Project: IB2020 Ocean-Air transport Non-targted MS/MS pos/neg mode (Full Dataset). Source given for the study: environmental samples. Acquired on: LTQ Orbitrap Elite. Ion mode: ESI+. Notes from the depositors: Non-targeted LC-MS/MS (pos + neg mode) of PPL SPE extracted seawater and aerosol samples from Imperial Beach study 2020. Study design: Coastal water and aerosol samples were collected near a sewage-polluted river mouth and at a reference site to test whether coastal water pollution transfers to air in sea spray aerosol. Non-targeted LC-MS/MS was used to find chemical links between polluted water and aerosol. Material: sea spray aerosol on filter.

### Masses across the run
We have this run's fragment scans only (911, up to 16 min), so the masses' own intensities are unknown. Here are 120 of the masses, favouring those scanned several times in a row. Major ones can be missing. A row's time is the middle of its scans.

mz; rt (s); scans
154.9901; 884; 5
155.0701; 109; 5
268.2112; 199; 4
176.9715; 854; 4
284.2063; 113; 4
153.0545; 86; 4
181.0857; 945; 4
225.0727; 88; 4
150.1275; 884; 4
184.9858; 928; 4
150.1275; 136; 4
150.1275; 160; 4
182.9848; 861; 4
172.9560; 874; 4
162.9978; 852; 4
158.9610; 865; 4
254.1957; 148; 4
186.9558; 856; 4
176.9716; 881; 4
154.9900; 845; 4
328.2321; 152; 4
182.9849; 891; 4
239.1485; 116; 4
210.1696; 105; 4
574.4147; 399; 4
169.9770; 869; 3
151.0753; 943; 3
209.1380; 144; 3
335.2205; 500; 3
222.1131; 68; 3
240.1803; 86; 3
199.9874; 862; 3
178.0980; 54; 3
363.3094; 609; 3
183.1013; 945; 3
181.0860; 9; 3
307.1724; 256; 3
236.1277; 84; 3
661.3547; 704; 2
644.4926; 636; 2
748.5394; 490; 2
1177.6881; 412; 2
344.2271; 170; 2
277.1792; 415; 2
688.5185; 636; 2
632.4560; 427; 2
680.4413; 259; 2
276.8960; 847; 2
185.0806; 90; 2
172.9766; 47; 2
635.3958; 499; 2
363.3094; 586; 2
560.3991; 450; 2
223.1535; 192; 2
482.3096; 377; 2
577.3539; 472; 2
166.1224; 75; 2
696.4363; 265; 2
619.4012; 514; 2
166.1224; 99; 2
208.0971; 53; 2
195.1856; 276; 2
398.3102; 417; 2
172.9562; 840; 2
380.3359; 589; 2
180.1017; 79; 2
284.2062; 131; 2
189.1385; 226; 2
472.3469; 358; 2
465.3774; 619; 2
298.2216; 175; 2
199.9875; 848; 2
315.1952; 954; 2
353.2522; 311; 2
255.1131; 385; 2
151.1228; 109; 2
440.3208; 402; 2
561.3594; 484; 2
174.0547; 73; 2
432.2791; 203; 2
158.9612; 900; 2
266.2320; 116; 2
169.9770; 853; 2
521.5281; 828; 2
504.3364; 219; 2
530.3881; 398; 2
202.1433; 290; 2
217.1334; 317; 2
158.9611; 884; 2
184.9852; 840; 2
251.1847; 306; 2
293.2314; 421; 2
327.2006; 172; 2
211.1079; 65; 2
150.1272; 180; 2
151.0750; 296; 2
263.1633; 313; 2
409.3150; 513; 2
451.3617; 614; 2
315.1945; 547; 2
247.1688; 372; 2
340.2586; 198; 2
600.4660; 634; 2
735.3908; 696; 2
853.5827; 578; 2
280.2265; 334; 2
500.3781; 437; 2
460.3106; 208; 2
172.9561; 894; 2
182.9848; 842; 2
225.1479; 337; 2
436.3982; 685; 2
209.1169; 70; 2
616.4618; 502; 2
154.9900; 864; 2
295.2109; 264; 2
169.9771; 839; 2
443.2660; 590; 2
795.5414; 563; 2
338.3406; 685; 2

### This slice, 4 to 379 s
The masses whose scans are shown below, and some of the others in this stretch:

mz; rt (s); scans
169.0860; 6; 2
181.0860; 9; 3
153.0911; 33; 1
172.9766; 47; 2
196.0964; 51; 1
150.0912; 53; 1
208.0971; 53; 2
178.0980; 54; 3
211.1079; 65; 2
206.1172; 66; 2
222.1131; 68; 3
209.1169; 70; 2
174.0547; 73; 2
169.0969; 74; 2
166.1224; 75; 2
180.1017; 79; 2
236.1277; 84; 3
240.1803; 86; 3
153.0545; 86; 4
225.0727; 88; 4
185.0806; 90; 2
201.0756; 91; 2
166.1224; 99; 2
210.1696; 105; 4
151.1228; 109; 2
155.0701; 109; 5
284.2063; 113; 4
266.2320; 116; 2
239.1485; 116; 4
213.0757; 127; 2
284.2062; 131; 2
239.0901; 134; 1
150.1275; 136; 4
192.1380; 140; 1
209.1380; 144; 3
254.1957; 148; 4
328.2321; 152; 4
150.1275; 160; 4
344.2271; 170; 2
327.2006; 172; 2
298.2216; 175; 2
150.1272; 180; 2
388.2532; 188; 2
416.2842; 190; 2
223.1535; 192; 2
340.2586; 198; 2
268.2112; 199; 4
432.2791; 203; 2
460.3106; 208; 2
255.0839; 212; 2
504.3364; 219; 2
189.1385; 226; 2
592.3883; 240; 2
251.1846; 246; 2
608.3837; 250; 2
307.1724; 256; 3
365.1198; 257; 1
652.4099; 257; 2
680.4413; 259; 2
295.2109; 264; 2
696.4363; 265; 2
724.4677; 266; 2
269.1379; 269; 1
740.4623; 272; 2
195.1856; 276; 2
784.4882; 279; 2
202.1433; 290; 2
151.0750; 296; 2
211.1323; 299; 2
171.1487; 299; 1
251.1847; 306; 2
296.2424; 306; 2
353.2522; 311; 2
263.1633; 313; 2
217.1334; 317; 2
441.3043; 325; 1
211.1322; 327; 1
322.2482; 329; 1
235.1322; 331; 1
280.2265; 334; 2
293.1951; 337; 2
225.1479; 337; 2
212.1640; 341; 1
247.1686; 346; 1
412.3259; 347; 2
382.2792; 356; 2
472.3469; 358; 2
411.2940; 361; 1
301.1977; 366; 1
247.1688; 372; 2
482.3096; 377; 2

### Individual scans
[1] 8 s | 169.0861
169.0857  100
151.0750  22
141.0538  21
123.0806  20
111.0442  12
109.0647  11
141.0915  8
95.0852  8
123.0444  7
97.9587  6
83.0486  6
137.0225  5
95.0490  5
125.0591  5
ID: C9H13O3+; most likely C9H12O3 as [M+H]+. No structure assigned. (p = 0.89).
Peak formulas, by exact mass:
83.0486 = C5H7O+ (C4H6O2 lost)
95.0490 = C6H7O+ (C3H6O2 lost)
95.0852 = C7H11+ (C2H2O3 lost)
109.0647 = C7H9O+ (C2H4O2 lost)
111.0442 = C6H7O2+ (C3H6O lost)
123.0444 = C7H7O2+ (C2H6O lost)
123.0806 = C8H11O+ (CH2O2 lost)
125.0591 = C7H9O2+ (C2H4O lost)
141.0538 = C7H9O3+ (C2H4 lost)
141.0915 = C8H13O2+ (CO lost)
151.0750 = C9H11O2+ (H2O lost)
169.0857 = C9H13O3+ (precursor)

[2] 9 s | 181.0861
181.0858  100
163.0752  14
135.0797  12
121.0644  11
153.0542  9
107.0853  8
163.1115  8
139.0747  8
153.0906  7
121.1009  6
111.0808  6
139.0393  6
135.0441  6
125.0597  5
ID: C10H13O3+; most likely C10H12O3 as [M+H]+. No structure assigned. (p = 0.82).
Peak formulas, by exact mass:
107.0853 = C8H11+ (C2H2O3 lost)
111.0808 = C7H11O+ (C3H2O2 lost)
121.0644 = C8H9O+ (C2H4O2 lost)
125.0597 = C7H9O2+ (C3H4O lost)
135.0441 = C8H7O2+ (C2H6O lost)
135.0797 = C9H11O+ (CH2O2 lost)
139.0393 = C7H7O3+ (C3H6 lost)
139.0747 = C8H11O2+ (C2H2O lost)
153.0542 = C8H9O3+ (C2H4 lost)
153.0906 = C9H13O2+ (CO lost)
163.0752 = C10H11O2+ (H2O lost)
181.0858 = C10H13O3+ (precursor)

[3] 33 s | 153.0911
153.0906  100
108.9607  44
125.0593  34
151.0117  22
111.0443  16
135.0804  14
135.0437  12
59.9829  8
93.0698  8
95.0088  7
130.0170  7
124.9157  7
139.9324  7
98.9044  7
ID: The ion is C9H13O2+.

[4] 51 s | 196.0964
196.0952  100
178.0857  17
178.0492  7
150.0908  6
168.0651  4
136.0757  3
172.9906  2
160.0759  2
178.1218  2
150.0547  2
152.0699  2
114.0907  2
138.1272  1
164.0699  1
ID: C10H14NO3+; most likely C10H13NO3 as [M+H]+. No structure assigned. (p = 0.71).
Possible structures for C10H13NO3 [M+H]+ (probability):
2-(4-hydroxyanilino)butanoic acid, CCC(Nc1ccc(O)cc1)C(=O)O (0.05)
3-(4-hydroxyanilino)butanoic acid, CC(CC(=O)O)Nc1ccc(O)cc1 (0.05)
2-(4-hydroxyanilino)-2-methylpropanoic acid, CC(C)(Nc1ccc(O)cc1)C(=O)O (0.03)
none of these (0.87)
Peak formulas, by exact mass:
114.0907 = C6H12NO+ (C4H2O2 lost)
136.0757 = C8H10NO+ (C2H4O2 lost)
150.0547 = C8H8NO2+ (C2H6O lost)
150.0908 = C9H12NO+ (CH2O2 lost)
152.0699 = C8H10NO2+ (C2H4O lost)
160.0759 = C10H10NO+ (2 H2O lost)
164.0699 = C9H10NO2+ (CH4O lost)
168.0651 = C8H10NO3+ (C2H4 lost)
178.0857 = C10H12NO2+ (H2O lost)
196.0952 = C10H14NO3+ (precursor)

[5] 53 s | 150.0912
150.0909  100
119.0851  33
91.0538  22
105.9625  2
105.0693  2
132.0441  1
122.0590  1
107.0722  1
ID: The ion is C9H12NO+.

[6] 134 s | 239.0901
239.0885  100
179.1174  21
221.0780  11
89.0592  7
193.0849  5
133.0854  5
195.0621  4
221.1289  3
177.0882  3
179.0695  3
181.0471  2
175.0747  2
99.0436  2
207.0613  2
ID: Losses from the precursor: CH2O2 to 193.0849, C2H4O2 to 179.0695. By mass alone: 133.0854 C6H13O3+, 99.0436 C5H7O2+, 89.0592 C4H9O2+.

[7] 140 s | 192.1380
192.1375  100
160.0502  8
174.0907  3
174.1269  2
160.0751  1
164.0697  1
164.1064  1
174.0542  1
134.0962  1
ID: Ion formula probably C12H18NO+. This spectrum alone may not be enough to confirm it.

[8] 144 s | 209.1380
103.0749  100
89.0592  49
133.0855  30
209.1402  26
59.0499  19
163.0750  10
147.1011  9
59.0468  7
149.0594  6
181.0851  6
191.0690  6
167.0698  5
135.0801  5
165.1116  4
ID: [M+H]+ of C9H20O5, probably COCCOCCOCCOCCO. (p = 0.80). Class: Organooxygen compounds.
Possible structures for C9H20O5 [M+H]+ (probability):
COCCOCCOCCOCCO (0.80)
none of these (0.20)
Peak formulas, by exact mass:
59.0499 = C3H7O+ (C6H14O4 lost)
89.0592 = C4H9O2+ (C5H12O3 lost)
103.0749 = C5H11O2+ (C4H10O3 lost)
133.0855 = C6H13O3+ (C3H8O2 lost)
147.1011 = C7H15O3+ (C2H6O2 lost)
165.1116 = C7H17O4+ (C2H4O lost)

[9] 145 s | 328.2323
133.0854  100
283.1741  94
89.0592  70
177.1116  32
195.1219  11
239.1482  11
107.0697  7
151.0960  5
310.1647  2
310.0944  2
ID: Tentatively CCOCCOCCOCCOCCOCCOCCO (C14H30O7, [M+NH4]+). (p = 0.63). Class: Organooxygen compounds.
Possible structures for C14H30O7 [M+NH4]+ (probability):
CCOCCOCCOCCOCCOCCOCCO (0.63)
none of these (0.37)
Peak formulas, by exact mass:
89.0592 = C4H9O2+
107.0697 = C4H11O3+
133.0854 = C6H13O3+
151.0960 = C6H15O4+ (C8H19NO3 lost)
177.1116 = C8H17O4+
195.1219 = C8H19O5+ (C6H15NO2 lost)
239.1482 = C10H23O6+ (C4H11NO lost)
283.1741 = C12H27O7+ (C2H7N lost)

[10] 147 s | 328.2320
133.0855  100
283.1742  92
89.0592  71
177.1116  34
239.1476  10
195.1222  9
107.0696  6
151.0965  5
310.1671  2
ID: Tentatively CCOCCOCCOCCOCCOCCOCCO (C14H30O7, [M+NH4]+). (p = 0.63). Class: Organooxygen compounds.
Possible structures for C14H30O7 [M+NH4]+ (probability):
CCOCCOCCOCCOCCOCCOCCO (0.63)
none of these (0.37)
Peak formulas, by exact mass:
89.0592 = C4H9O2+
107.0696 = C4H11O3+
133.0855 = C6H13O3+
151.0965 = C6H15O4+ (C8H19NO3 lost)
177.1116 = C8H17O4+
195.1222 = C8H19O5+ (C6H15NO2 lost)
239.1476 = C10H23O6+ (C4H11NO lost)
283.1742 = C12H27O7+ (C2H7N lost)

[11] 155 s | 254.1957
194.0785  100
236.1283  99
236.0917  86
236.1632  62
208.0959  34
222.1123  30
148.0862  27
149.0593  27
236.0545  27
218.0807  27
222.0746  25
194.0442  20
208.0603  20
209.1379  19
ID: Ion formula probably C11H28NO5+. This scan alone may not settle the call.

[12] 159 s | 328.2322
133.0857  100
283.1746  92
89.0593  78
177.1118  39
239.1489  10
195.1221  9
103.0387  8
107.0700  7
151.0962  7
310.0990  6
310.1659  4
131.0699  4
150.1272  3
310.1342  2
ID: Tentatively CCOCCOCCOCCOCCOCCOCCO (C14H30O7, [M+NH4]+). (p = 0.62). Class: Organooxygen compounds.
Possible structures for C14H30O7 [M+NH4]+ (probability):
CCOCCOCCOCCOCCOCCOCCO (0.62)
none of these (0.38)
Peak formulas, by exact mass:
89.0593 = C4H9O2+
103.0387 = C4H7O3+
107.0700 = C4H11O3+
133.0857 = C6H13O3+
151.0962 = C6H15O4+ (C8H19NO3 lost)
177.1118 = C8H17O4+
195.1221 = C8H19O5+ (C6H15NO2 lost)
239.1489 = C10H23O6+ (C4H11NO lost)
283.1746 = C12H27O7+ (C2H7N lost)

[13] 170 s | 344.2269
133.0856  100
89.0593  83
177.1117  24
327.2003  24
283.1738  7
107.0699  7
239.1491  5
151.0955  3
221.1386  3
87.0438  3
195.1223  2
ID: heptaethylene glycol, OCCOCCOCCOCCOCCOCCOCCO; C14H30O8, [M+NH4]+. No standard was run. (p = 0.96). Class: Organooxygen compounds.
Possible structures for C14H30O8 [M+NH4]+ (probability):
heptaethylene glycol, OCCOCCOCCOCCOCCOCCOCCO (0.96)
none of these (0.04)
Peak formulas, by exact mass:
89.0593 = C4H9O2+
107.0699 = C4H11O3+
133.0856 = C6H13O3+
177.1117 = C8H17O4+
283.1738 = C12H27O7+ (C2H7NO lost)
327.2003 = C14H31O8+ (NH3 lost)

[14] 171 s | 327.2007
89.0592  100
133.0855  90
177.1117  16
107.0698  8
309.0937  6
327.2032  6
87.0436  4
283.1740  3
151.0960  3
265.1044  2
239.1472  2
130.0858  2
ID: Elutes with scan 13, and the two masses fit one molecule, C14H30O8, as [M+NH4]+ there and [M+H]+ here. Likely heptaethylene glycol, OCCOCCOCCOCCOCCOCCOCCO or a close isomer (C14H30O8, [M+H]+). (p = 0.80).
Possible structures for C14H30O8 [M+H]+ (probability):
heptaethylene glycol, OCCOCCOCCOCCOCCOCCOCCO (0.43)
none of these (0.57)
Peak formulas, by exact mass:
89.0592 = C4H9O2+
107.0698 = C4H11O3+
133.0855 = C6H13O3+ (C8H18O5 lost)
177.1117 = C8H17O4+ (C6H14O4 lost)
327.2032 = C14H31O8+ (precursor)

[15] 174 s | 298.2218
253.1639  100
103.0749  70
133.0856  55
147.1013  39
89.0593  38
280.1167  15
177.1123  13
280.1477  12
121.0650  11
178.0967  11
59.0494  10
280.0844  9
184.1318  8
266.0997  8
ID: C13H32NO6+; most likely C13H28O6 as [M+NH4]+. No structure assigned. (p = 0.89). Class: Organooxygen compounds.
Peak formulas, by exact mass:
59.0494 = C3H7O+
89.0593 = C4H9O2+
103.0749 = C5H11O2+
121.0650 = C8H9O+
133.0856 = C6H13O3+
147.1013 = C7H15O3+
184.1318 = C10H18NO2+
253.1639 = C11H25O6+ (C2H7N lost)

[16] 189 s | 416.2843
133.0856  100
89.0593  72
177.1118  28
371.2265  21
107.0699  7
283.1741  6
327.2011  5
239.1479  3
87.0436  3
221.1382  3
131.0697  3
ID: C18H42NO9+; most likely C18H38O9 as [M+NH4]+. No structure assigned. (p = 0.84). Class: Organooxygen compounds.
Possible structures for C18H38O9 [M+NH4]+ (probability):
3,6,9,12,15,18,21,24-octaoxahexacosan-1-ol, CCOCCOCCOCCOCCOCCOCCOCCOCCO (0.41)
none of these (0.59)
Peak formulas, by exact mass:
89.0593 = C4H9O2+
107.0699 = C4H11O3+
133.0856 = C6H13O3+
177.1118 = C8H17O4+
283.1741 = C12H27O7+ (C6H15NO2 lost)
327.2011 = C14H31O8+ (C4H11NO lost)
371.2265 = C16H35O9+ (C2H7N lost)

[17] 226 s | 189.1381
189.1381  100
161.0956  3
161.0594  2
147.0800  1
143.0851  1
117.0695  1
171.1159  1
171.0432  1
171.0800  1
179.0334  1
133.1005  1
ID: By mass alone: 143.0851 C11H11+, 133.1005 C10H13+, 117.0695 C9H9+.

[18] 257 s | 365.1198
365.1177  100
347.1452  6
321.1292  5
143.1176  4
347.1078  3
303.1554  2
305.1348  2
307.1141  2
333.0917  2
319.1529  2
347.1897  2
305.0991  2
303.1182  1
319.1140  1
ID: Ion formula probably C16H22NaO8+. (p = 0.88).
Peak formulas, by exact mass:
305.0991 = C14H18NaO6+ (C2H4O2 lost)
307.1141 = C14H20NaO6+ (C2H2O2 lost)
319.1140 = C15H20NaO6+ (CH2O2 lost)
321.1292 = C15H22NaO6+ (CO2 lost)
347.1078 = C16H20NaO7+ (H2O lost)
365.1177 = C16H22NaO8+ (precursor)

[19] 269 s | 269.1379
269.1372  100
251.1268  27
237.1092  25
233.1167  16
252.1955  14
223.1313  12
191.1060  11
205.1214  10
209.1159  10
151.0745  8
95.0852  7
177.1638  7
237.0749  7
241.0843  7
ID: C14H21O5+; most likely C14H20O5 as [M+H]+. No structure assigned. (p = 0.86).
Possible structures for C14H20O5 [M+H]+ (probability):
CC1CCC2CC(=O)OC3OC4(C)CCC1C23OO4 (0.12)
none of these (0.88)
Peak formulas, by exact mass:
95.0852 = C7H11+ (C7H10O5 lost)
151.0745 = C9H11O2+ (C5H10O3 lost)
191.1060 = C12H15O2+ (C2H6O3 lost)
205.1214 = C13H17O2+ (CH2O2 + H2O lost)
209.1159 = C12H17O3+ (C2H4O2 lost)
223.1313 = C13H19O3+ (CH2O2 lost)
233.1167 = C14H17O3+ (2 H2O lost)
251.1268 = C14H19O4+ (H2O lost)
269.1372 = C14H21O5+ (precursor)

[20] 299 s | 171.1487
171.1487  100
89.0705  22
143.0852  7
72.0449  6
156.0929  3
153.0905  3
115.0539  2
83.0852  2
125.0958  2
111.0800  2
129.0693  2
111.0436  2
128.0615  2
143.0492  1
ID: C9H19N2O+; most likely C9H18N2O as [M+H]+. No structure assigned. (p = 0.94).
Possible structures for C9H18N2O [M+H]+ (probability):
3-Cyclohexyl-1,1-dimethylurea, CN(C)C(=O)NC1CCCCC1 (0.31)
none of these (0.69)
Peak formulas, by exact mass:
72.0449 = C3H6NO+ (C6H13N lost)
83.0852 = C6H11+ (C3H8N2O lost)
89.0705 = C3H9N2O+ (C6H10 lost)
111.0800 = C7H11O+ (C2H8N2 lost)
125.0958 = C8H13O+ (CH6N2 lost)
171.1487 = C9H19N2O+ (precursor)

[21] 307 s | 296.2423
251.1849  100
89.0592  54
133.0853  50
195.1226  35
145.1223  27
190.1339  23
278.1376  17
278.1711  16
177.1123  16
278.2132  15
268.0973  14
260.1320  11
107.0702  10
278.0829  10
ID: C14H34NO5+; most likely C14H30O5 as [M+NH4]+. No structure assigned. (p = 0.94).
Possible structures for C14H30O5 [M+NH4]+ (probability):
1-[2-[2-[2-(2-ethoxyethoxy)ethoxy]ethoxy]ethoxy]butane, CCCCOCCOCCOCCOCCOCC (0.36)
none of these (0.64)
Peak formulas, by exact mass:
89.0592 = C4H9O2+
107.0702 = C4H11O3+ (C10H23NO2 lost)
133.0853 = C6H13O3+
145.1223 = C8H17O2+
195.1226 = C8H19O5+ (C6H15N lost)
251.1849 = C12H27O5+ (C2H7N lost)

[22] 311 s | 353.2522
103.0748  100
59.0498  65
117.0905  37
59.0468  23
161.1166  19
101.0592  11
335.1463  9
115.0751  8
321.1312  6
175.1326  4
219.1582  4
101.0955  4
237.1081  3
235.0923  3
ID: C17H37O7+; most likely C17H36O7 as [M+H]+. No structure assigned. (p = 0.98). Class: Organooxygen compounds.
Possible structures for C17H36O7 [M+H]+ (probability):
CC(O)COC(C)COC(C)COC(C)COC(C)COC(C)O (0.09)
CC(O)COC(C)COC(C)COC(C)COC(C)COCCO (in silico) (0.03)
none of these (0.88)
Peak formulas, by exact mass:
59.0498 = C3H7O+
101.0592 = C5H9O2+
103.0748 = C5H11O2+
115.0751 = C6H11O2+
117.0905 = C6H13O2+
161.1166 = C8H17O3+ (C9H20O4 lost)

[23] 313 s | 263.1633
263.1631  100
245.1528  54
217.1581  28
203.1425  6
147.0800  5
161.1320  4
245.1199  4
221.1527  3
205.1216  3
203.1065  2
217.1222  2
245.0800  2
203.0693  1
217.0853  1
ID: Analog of Carnosic acid (CC(C)c1cc2c(c(O)c1O)C1(C(=O)O)CCCC(C)(C)C1CC2); mass difference -70.0419, -C4H6O. (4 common, 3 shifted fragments) That gives C16H22O3 ([M+H]+). The scaffold is a hypothesis.
Peak formulas, by exact mass:
147.0800 = C10H11O+ (C6H12O2 lost)
205.1216 = C13H17O2+ (C3H6O lost)
217.1222 = C14H17O2+ (C2H6O lost)
217.1581 = C15H21O+ (CH2O2 lost)
245.1528 = C16H21O2+ (H2O lost)
263.1631 = C16H23O3+ (precursor)

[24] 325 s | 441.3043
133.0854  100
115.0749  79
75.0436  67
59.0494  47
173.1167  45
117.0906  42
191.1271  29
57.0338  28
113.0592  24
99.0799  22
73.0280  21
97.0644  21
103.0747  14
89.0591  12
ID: C21H45O9+; most likely C21H44O9 as [M+H]+. No structure assigned. (p = 0.98).
Possible structures for C21H44O9 [M+H]+ (probability):
CC(O)COC(C)COCC(COCC(C)OCC(C)O)OCC(C)OCC(C)O (0.11)
CC(CO)OCC(C)OCC(C)OCC(C)OCC(C)OCC(C)OCC(O)CO (0.04)
none of these (0.85)
Peak formulas, by exact mass:
57.0338 = C3H5O+
59.0494 = C3H7O+
73.0280 = C3H5O2+
75.0436 = C3H7O2+
89.0591 = C4H9O2+
97.0644 = C6H9O+
99.0799 = C6H11O+
103.0747 = C5H11O2+
113.0592 = C6H9O2+
115.0749 = C6H11O2+
117.0906 = C6H13O2+
133.0854 = C6H13O3+
173.1167 = C9H17O3+
191.1271 = C9H19O4+

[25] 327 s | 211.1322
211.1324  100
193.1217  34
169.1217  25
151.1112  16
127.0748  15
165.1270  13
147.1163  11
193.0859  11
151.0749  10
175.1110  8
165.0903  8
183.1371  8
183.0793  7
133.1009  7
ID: The ion is C12H19O3+. (p = 1.00).
Peak formulas, by exact mass:
127.0748 = C7H11O2+ (C5H8O lost)
133.1009 = C10H13+ (C2H6O3 lost)
147.1163 = C11H15+ (CH2O2 + H2O lost)
151.0749 = C9H11O2+ (C3H8O lost)
151.1112 = C10H15O+ (C2H4O2 lost)
165.0903 = C10H13O2+ (C2H6O lost)
165.1270 = C11H17O+ (CH2O2 lost)
169.1217 = C10H17O2+ (C2H2O lost)
175.1110 = C12H15O+ (2 H2O lost)
183.1371 = C11H19O2+ (CO lost)
193.1217 = C12H17O2+ (H2O lost)
211.1324 = C12H19O3+ (precursor)

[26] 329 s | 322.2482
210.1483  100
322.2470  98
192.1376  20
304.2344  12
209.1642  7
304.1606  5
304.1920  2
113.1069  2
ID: C18H32N3O2+; most likely C18H31N3O2 as [M+H]+. No structure assigned. (p = 0.75).
Peak formulas, by exact mass:
192.1376 = C12H18NO+ (C6H14N2O lost)
209.1642 = C12H21N2O+ (C6H11NO lost)
210.1483 = C12H20NO2+ (C6H12N2 lost)
322.2470 = C18H32N3O2+ (precursor)

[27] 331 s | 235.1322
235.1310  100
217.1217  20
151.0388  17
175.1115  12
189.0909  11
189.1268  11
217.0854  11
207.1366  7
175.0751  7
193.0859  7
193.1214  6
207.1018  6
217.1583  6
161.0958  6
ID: The ion is C14H19O3+. (p = 0.99).
Peak formulas, by exact mass:
151.0388 = C8H7O3+ (C6H12 lost)
161.0958 = C11H13O+ (C3H6O2 lost)
175.0751 = C11H11O2+ (C3H8O lost)
175.1115 = C12H15O+ (C2H4O2 lost)
189.0909 = C12H13O2+ (C2H6O lost)
189.1268 = C13H17O+ (CH2O2 lost)
193.0859 = C11H13O3+ (C3H6 lost)
193.1214 = C12H17O2+ (C2H2O lost)
207.1018 = C12H15O3+ (C2H4 lost)
207.1366 = C13H19O2+ (CO lost)
217.1217 = C14H17O2+ (H2O lost)
235.1310 = C14H19O3+ (precursor)

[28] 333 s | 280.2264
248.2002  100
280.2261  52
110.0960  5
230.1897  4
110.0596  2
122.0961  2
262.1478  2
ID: C17H30NO2+; most likely C17H29NO2 as [M+H]+. No structure assigned. (p = 0.76).
Peak formulas, by exact mass:
110.0960 = C7H12N+ (C10H18O2 lost)
230.1897 = C16H24N+
248.2002 = C16H26NO+ (CH4O lost)
280.2261 = C17H30NO2+ (precursor)

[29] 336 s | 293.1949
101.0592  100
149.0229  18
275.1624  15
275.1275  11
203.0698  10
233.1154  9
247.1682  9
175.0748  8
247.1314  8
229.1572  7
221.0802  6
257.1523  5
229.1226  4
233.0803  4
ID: The ion is C14H29O6+. (p = 0.98).
Peak formulas, by exact mass:
101.0592 = C5H9O2+ (C9H20O4 lost)

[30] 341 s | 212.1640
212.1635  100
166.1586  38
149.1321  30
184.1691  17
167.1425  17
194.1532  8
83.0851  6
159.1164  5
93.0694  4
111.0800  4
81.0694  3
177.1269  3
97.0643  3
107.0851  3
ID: The ion is C12H22NO2+. (p = 1.00).
Peak formulas, by exact mass:
81.0694 = C6H9+ (C6H13NO2 lost)
83.0851 = C6H11+ (C6H11NO2 lost)
93.0694 = C7H9+ (C5H13NO2 lost)
97.0643 = C6H9O+ (C6H13NO lost)
107.0851 = C8H11+ (C4H11NO2 lost)
111.0800 = C7H11O+ (C5H11NO lost)
149.1321 = C11H17+ (CH5NO2 lost)
159.1164 = C12H15+ (2 H2O + NH3 lost)
166.1586 = C11H20N+ (CH2O2 lost)
167.1425 = C11H19O+ (CH3NO lost)
177.1269 = C12H17O+ (H2O + NH3 lost)
184.1691 = C11H22NO+ (CO lost)
194.1532 = C12H20NO+ (H2O lost)
212.1635 = C12H22NO2+ (precursor)

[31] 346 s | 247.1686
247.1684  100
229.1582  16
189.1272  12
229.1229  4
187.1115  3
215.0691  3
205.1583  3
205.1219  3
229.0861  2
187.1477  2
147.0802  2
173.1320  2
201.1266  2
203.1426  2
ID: The ion is C16H23O2+. (p = 1.00).
Peak formulas, by exact mass:
147.0802 = C10H11O+ (C6H12O lost)
173.1320 = C13H17+ (C3H6O2 lost)
187.1115 = C13H15O+ (C3H8O lost)
187.1477 = C14H19+ (C2H4O2 lost)
189.1272 = C13H17O+ (C3H6O lost)
201.1266 = C14H17O+ (C2H6O lost)
203.1426 = C14H19O+ (C2H4O lost)
205.1219 = C13H17O2+ (C3H6 lost)
205.1583 = C14H21O+ (C2H2O lost)
229.1582 = C16H21O+ (H2O lost)
247.1684 = C16H23O2+ (precursor)

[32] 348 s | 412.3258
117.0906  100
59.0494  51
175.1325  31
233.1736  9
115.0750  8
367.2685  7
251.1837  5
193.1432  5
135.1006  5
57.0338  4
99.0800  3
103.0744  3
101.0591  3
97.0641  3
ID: C20H46NO7+; most likely C20H42O7 as [M+NH4]+. No structure assigned. (p = 0.97). Class: Organooxygen compounds.
Possible structures for C20H42O7 [M+NH4]+ (probability):
CCOC(C)COC(C)COC(C)COC(C)COC(C)COC(C)CO (0.24)
CCOCC(C)OCC(C)OCC(C)OCC(C)OCC(C)OCC(C)O (0.20)
none of these (0.56)
Peak formulas, by exact mass:
59.0494 = C3H7O+
115.0750 = C6H11O2+
117.0906 = C6H13O2+
135.1006 = C6H15O3+
175.1325 = C9H19O3+
193.1432 = C9H21O4+
251.1837 = C12H27O5+ (C8H19NO2 lost)
367.2685 = C18H39O7+ (C2H7N lost)

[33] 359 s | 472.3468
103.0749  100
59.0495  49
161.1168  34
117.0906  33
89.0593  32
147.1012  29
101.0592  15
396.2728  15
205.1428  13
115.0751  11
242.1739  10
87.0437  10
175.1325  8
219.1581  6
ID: C22H50NO9+; most likely C22H46O9 as [M+NH4]+. No structure assigned. (p = 0.92). Class: Organooxygen compounds.
Peak formulas, by exact mass:
59.0495 = C3H7O+
87.0437 = C4H7O2+
89.0593 = C4H9O2+
101.0592 = C5H9O2+
103.0749 = C5H11O2+
115.0751 = C6H11O2+
117.0906 = C6H13O2+
147.1012 = C7H15O3+
161.1168 = C8H17O3+
175.1325 = C9H19O3+
205.1428 = C10H21O4+
219.1581 = C11H23O4+
242.1739 = C13H24NO3+

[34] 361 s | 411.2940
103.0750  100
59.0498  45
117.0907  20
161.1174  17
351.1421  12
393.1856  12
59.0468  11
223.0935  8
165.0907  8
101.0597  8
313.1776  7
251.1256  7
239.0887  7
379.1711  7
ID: C20H43O8+; most likely C20H42O8 as [M+H]+. No structure assigned. (p = 0.87).
Peak formulas, by exact mass:
59.0498 = C3H7O+
101.0597 = C5H9O2+
103.0750 = C5H11O2+
117.0907 = C6H13O2+
161.1174 = C8H17O3+
165.0907 = C10H13O2+

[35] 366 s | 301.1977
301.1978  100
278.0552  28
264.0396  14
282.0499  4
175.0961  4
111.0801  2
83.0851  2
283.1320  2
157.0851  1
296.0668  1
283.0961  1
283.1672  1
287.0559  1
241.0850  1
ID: By mass alone: 83.0851 C6H11+.

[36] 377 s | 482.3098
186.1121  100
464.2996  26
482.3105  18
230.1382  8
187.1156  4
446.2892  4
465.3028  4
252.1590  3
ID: The ion is C26H44NO7+. (p = 0.99).
Peak formulas, by exact mass:
186.1121 = C9H16NO3+
230.1382 = C11H20NO4+
464.2996 = C26H42NO6+ (H2O lost)
482.3105 = C26H44NO7+ (precursor)

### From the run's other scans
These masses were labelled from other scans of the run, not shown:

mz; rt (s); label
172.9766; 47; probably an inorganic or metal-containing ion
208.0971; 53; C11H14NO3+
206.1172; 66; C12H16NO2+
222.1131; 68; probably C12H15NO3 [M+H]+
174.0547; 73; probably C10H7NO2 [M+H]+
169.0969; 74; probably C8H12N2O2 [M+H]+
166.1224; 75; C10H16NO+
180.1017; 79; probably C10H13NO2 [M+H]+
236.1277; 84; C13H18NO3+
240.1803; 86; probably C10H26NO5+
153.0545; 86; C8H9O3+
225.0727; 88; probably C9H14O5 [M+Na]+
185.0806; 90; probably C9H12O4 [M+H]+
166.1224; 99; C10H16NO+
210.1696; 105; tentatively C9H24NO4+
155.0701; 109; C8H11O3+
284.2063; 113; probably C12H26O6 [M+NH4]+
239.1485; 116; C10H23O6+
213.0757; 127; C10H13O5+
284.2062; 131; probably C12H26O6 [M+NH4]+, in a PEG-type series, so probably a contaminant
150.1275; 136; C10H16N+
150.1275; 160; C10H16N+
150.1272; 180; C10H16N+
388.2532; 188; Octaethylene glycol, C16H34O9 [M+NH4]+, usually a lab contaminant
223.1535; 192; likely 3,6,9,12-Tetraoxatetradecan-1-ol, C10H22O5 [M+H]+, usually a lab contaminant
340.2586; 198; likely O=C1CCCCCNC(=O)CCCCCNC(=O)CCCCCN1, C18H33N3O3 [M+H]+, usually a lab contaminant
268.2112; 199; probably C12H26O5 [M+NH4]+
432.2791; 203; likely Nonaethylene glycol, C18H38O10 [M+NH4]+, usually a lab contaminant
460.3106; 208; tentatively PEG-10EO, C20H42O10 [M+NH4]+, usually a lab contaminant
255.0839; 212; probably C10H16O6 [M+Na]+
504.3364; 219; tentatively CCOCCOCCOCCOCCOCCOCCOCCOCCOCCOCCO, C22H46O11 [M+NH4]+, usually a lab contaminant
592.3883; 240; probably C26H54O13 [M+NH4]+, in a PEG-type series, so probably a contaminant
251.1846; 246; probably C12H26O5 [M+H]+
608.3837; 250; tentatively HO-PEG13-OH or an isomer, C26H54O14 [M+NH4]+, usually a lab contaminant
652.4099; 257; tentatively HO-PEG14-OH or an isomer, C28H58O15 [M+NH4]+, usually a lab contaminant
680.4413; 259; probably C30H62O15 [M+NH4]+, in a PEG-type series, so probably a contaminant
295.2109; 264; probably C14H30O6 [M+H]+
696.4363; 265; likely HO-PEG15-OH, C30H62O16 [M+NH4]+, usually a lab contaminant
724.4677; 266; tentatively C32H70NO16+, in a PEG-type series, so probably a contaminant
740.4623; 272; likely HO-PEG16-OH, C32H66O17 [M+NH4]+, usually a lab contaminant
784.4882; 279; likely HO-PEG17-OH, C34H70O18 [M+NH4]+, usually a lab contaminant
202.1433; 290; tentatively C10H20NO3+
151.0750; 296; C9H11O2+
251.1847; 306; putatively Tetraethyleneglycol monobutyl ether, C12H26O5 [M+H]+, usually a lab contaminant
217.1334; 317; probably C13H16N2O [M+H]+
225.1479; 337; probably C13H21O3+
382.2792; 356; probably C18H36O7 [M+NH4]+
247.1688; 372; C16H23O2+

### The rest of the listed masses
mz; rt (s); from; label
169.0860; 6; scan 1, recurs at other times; probably C9H12O3 [M+H]+ (perhaps background, or a peak's tail)
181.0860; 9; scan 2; probably C10H12O3 [M+H]+
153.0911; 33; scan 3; probably C9H13O2+
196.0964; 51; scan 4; probably C10H13NO3 [M+H]+
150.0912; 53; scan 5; probably C9H12NO+
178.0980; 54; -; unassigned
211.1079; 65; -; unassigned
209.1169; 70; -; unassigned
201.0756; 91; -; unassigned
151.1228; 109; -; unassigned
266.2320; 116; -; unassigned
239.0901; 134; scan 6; unassigned
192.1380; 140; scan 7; tentatively C12H18NO+
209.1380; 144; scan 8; likely COCCOCCOCCOCCO, C9H20O5 [M+H]+, usually a lab contaminant
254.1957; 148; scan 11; tentatively C11H28NO5+
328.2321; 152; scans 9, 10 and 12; tentatively CCOCCOCCOCCOCCOCCOCCO, C14H30O7 [M+NH4]+, usually a lab contaminant
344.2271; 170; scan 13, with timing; probably [M+NH4]+ of the molecule that gives 327.2006 (likely heptaethylene glycol or an isomer), usually a lab contaminant
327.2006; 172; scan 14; likely heptaethylene glycol or an isomer, C14H30O8 [M+H]+, usually a lab contaminant
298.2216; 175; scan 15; probably C13H28O6 [M+NH4]+
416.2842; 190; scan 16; probably C18H38O9 [M+NH4]+, in a PEG-type series, so probably a contaminant
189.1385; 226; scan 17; unassigned
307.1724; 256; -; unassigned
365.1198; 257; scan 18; tentatively C16H22NaO8+
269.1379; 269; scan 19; probably C14H20O5 [M+H]+
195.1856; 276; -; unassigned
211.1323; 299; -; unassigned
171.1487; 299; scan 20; probably C9H18N2O [M+H]+
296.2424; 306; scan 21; probably C14H30O5 [M+NH4]+
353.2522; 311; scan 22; probably C17H36O7 [M+H]+
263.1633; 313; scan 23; probably C16H22O3 [M+H]+
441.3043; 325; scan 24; probably C21H44O9 [M+H]+
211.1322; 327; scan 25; C12H19O3+
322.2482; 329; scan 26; probably C18H31N3O2 [M+H]+
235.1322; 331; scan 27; C14H19O3+
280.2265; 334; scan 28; probably C17H29NO2 [M+H]+
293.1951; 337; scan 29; C14H29O6+
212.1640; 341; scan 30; C12H22NO2+
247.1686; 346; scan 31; C16H23O2+
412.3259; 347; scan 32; probably C20H42O7 [M+NH4]+
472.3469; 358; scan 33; probably C22H46O9 [M+NH4]+
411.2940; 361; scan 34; probably C20H42O8 [M+H]+
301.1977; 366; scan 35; unassigned
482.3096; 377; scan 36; C26H44NO7+

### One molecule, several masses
- At 172 s, 2 masses probably come from one molecule, likely heptaethylene glycol or an isomer (C14H30O8), usually a lab contaminant: 327.2006 [M+H]+ and 344.2271 [M+NH4]+.